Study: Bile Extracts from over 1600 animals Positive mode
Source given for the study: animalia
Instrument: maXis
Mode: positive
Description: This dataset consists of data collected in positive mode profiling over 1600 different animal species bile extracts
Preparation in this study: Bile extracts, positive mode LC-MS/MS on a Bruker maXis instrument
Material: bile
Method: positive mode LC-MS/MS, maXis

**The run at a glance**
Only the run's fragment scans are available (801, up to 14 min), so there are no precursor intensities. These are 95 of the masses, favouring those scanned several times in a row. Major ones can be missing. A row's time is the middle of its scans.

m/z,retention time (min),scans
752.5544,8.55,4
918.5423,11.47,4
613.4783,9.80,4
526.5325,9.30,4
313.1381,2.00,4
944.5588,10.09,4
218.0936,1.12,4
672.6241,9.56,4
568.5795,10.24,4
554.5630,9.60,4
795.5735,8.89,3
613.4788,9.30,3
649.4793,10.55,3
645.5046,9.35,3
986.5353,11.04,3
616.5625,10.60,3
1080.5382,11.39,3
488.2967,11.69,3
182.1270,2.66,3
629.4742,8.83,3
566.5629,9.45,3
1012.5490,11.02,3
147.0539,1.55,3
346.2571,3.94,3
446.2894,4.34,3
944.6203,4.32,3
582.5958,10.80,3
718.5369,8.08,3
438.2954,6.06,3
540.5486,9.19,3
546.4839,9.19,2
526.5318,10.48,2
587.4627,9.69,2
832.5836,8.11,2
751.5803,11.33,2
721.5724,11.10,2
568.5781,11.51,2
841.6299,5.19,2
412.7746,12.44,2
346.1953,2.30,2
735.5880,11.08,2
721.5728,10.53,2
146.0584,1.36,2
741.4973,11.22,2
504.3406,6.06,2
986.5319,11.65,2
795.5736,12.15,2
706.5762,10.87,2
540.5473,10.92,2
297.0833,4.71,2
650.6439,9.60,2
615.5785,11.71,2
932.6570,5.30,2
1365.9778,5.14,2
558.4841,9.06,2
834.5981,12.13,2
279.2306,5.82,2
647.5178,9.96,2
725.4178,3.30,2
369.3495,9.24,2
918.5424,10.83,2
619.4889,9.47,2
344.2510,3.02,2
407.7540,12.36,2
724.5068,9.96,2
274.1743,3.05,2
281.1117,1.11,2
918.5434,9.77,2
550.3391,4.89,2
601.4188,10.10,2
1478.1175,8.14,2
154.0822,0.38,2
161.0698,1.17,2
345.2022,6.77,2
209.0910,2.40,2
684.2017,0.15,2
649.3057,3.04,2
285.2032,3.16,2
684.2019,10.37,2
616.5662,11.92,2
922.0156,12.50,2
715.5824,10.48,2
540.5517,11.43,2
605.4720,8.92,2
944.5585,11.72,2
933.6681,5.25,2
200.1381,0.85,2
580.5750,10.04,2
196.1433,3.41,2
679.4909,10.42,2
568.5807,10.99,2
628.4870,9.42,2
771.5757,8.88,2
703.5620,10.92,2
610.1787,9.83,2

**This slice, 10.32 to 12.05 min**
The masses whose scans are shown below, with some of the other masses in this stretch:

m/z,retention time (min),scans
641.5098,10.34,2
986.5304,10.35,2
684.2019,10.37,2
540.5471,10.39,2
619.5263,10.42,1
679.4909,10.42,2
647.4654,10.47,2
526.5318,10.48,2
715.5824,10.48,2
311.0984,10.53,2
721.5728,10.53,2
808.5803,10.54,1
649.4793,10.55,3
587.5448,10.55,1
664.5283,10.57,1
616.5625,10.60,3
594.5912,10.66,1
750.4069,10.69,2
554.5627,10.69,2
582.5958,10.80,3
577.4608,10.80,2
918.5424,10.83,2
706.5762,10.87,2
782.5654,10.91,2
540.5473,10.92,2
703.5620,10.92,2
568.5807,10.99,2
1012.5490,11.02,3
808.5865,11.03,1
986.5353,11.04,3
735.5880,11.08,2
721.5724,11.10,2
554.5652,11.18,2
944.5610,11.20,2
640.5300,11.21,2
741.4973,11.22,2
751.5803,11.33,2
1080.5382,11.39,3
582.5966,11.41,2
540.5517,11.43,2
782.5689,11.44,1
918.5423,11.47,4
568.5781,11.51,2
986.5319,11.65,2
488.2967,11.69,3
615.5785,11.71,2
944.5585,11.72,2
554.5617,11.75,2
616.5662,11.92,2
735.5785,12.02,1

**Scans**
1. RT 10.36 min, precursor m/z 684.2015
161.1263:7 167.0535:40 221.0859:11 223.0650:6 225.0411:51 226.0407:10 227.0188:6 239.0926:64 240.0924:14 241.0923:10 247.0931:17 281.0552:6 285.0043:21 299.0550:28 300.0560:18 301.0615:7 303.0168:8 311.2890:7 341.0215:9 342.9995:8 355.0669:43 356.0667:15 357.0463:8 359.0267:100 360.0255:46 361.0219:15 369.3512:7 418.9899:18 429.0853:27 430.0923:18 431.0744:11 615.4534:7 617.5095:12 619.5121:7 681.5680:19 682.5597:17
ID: Reads as siloxane background ion. Confidence 0.95.

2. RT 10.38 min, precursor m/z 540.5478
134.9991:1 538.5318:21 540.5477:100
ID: Reads as inorganic or metal-containing ion. A better scan would help confirm this. Confidence 0.78.

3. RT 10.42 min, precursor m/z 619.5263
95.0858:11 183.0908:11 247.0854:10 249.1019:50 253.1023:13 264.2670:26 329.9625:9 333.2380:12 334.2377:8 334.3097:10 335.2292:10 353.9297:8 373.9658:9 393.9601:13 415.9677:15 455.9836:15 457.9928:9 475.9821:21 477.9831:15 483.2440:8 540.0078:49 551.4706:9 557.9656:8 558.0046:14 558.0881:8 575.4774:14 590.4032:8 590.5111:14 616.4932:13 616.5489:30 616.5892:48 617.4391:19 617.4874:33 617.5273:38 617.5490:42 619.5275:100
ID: Fragments with one fitting formula: 95.0858 C7H11+. Formula: undetermined. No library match.

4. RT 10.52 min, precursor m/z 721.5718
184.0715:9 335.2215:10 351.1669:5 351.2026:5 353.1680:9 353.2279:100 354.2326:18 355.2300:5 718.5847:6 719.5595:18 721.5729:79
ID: Candidate ion formulas, none certain: C42H77N2O7+, score 0.09. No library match.

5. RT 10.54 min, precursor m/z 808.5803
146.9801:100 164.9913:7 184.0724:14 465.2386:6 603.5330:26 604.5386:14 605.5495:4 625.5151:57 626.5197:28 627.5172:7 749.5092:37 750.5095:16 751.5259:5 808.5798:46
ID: Ion formula C44H84NNaO8P+; adduct and structure open. Confidence 0.95.
Assigned peaks: 146.9801: C2H5NaO4P+; 164.9913: C2H7NaO5P+; 465.2386: C23H39NaO6P+; 749.5092: C41H75NaO8P+ loss of C3H9N; 751.5259: C41H77NaO8P+ loss of C3H7N; 808.5798: C44H84NNaO8P+ precursor

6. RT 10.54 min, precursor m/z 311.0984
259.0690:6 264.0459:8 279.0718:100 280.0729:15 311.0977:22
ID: [M+H]+ of C15H13F3N2O2; best candidate, uncertain: COC(=O)c1cccnc1Nc1cccc(C(F)(F)F)c1C. Confidence 0.70.
Possible structures for C15H13F3N2O2 [M+H]+ (probability): COC(=O)c1cccnc1Nc1cccc(C(F)(F)F)c1C: 0.70; other: 0.30
Assigned peaks: 259.0690: C11H10F3N2O2+ loss of C4H4; 279.0718: C14H10F3N2O+ loss of CH4O; 311.0977: C15H14F3N2O2+ precursor

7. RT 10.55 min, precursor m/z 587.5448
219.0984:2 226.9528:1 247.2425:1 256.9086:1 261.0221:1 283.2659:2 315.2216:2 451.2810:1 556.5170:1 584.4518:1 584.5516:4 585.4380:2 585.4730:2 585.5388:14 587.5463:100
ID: Reads as inorganic or metal-containing ion. A better scan would help confirm this. Confidence 0.76.

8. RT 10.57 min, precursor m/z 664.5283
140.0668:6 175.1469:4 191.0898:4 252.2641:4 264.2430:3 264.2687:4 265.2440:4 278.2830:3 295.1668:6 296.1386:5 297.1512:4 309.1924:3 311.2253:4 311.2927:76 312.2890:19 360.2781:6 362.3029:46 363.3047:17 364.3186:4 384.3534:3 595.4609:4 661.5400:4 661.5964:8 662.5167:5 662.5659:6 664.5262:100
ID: Candidate ion formulas, none certain: C43H70NO4+, score 0.30. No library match.

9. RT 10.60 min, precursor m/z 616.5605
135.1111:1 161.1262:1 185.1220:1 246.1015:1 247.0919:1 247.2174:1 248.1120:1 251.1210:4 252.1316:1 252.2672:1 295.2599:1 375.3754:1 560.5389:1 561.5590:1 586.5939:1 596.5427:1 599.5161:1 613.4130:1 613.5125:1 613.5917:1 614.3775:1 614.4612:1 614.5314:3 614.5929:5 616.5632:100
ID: Tentative composition C40H74NO3+. A better scan would help confirm this.

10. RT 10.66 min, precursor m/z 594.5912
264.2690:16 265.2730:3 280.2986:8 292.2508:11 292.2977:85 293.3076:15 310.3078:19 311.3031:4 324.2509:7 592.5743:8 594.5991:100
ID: Candidate ion formulas, none certain: C42H76N+, score 0.18. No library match.

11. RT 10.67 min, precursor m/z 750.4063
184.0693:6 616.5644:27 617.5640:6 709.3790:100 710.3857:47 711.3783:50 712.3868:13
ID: Candidate ion formulas, none certain: C39H60NO13+, score 0.14. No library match.

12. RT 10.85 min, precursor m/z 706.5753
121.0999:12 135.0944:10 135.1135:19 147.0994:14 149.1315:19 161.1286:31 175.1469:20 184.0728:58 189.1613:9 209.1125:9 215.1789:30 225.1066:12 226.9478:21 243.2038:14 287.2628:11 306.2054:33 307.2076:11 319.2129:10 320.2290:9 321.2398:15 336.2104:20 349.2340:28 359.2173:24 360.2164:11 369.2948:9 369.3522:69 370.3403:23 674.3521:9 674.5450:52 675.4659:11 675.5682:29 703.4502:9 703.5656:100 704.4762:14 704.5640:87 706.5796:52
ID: Level 3: PC O-31:0 | C39H80NO7P | [M+H]+.
Assigned peaks: 121.0999: C9H13+; 147.0994: C7H15O3+; 149.1315: C11H17+; 175.1469: C13H19+; 184.0728: C5H15NO4P+; 189.1613: C14H21+; 215.1789: C16H23+; 306.2054: C18H28NO3+; 321.2398: C20H33O3+; 349.2340: C21H33O4+; 369.2948: C22H41O4+; 369.3522: C27H45+; 674.5450: C38H77NO6P+ loss of CH4O

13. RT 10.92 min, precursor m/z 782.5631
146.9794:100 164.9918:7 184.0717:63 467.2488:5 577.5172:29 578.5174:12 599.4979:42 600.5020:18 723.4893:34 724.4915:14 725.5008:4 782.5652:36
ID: Ion formula C42H82NNaO8P+; adduct and structure open. Confidence 1.00.
Assigned peaks: 164.9918: C2H7NaO5P+; 467.2488: C23H41NaO6P+; 723.4893: C39H73NaO8P+ loss of C3H9N; 725.5008: C39H75NaO8P+ loss of C3H7N; 782.5652: C42H82NNaO8P+ precursor

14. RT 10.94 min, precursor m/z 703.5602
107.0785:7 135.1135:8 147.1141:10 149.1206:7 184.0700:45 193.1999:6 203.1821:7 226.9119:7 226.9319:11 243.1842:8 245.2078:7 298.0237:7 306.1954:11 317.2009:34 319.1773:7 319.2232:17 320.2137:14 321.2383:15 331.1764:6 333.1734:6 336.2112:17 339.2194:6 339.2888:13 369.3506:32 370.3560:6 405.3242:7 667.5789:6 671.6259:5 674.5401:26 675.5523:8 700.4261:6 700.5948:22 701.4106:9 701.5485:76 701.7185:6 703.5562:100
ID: Formula: undetermined. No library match.

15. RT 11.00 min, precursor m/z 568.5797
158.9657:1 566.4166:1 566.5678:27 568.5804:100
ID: Reads as inorganic or metal-containing ion. A better scan would help confirm this. Confidence 0.76.

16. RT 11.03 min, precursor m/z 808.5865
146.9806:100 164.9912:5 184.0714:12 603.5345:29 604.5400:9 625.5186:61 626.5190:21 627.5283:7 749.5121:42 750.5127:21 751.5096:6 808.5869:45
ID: Ion formula C44H84NNaO8P+; adduct and structure open. Confidence 0.95.
Assigned peaks: 146.9806: C2H5NaO4P+; 164.9912: C2H7NaO5P+; 749.5121: C41H75NaO8P+ loss of C3H9N; 808.5869: C44H84NNaO8P+ precursor

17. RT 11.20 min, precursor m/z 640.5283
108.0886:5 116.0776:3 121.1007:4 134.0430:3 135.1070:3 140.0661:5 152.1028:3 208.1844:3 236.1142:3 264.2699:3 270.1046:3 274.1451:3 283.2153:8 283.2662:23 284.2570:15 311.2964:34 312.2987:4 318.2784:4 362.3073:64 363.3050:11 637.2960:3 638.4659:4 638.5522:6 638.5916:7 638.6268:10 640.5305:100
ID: Tentative composition C41H70NO4+.

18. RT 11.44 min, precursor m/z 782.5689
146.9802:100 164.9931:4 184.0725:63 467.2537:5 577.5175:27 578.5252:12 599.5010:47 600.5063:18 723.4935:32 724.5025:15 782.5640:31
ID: Ion formula C42H82NNaO8P+; adduct and structure open. Confidence 1.00.
Assigned peaks: 146.9802: C2H5NaO4P+; 467.2537: C23H41NaO6P+; 723.4935: C39H73NaO8P+ loss of C3H9N; 782.5640: C42H82NNaO8P+ precursor

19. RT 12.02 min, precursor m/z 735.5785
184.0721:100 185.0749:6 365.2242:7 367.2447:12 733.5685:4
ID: Tentative composition C41H81N2NaO5P+. Another ion of the same compound would help confirm this. Confidence 0.51.

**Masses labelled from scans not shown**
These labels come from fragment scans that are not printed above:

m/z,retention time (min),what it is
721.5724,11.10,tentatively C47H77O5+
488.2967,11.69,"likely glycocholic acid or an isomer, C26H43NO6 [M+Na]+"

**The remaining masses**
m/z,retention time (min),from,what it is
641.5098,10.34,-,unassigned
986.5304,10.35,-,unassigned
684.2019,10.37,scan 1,probably a siloxane background ion
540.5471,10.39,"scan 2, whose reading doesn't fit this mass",unassigned
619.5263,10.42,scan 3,unassigned
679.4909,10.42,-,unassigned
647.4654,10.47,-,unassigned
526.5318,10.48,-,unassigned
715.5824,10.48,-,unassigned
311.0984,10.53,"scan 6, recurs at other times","tentatively COC(=O)c1cccnc1Nc1cccc(C(F)(F)F)c1C, C15H13F3N2O2 [M+H]+ (perhaps background, or a peak's tail)"
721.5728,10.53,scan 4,unassigned
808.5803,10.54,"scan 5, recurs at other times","C44H84NNaO8P+ (perhaps background, or a peak's tail)"
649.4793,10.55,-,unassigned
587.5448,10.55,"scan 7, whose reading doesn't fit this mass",unassigned
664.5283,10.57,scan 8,unassigned
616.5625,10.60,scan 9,tentatively C40H74NO3+
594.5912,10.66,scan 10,unassigned
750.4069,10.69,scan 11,unassigned
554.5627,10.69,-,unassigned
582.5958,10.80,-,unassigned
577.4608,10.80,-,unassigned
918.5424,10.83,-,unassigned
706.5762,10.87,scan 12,"PC O-31:0, C39H80NO7P [M+H]+"
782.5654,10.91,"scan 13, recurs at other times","C42H82NNaO8P+ (perhaps background, or a peak's tail)"
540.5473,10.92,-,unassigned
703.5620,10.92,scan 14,unassigned
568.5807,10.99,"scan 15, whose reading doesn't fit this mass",unassigned
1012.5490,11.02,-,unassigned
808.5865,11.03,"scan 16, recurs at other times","C44H84NNaO8P+ (perhaps background, or a peak's tail)"
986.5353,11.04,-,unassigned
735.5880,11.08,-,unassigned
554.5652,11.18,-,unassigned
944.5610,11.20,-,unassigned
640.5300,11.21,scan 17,tentatively C41H70NO4+
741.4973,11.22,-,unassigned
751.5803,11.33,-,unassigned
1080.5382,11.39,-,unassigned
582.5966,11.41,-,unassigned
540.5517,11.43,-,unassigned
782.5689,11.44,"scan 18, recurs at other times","C42H82NNaO8P+ (perhaps background, or a peak's tail)"
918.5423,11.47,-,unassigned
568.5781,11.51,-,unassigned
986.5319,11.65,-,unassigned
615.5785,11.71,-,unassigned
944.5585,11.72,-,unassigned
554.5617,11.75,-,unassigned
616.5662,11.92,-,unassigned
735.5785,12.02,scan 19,tentatively C41H81N2NaO5P+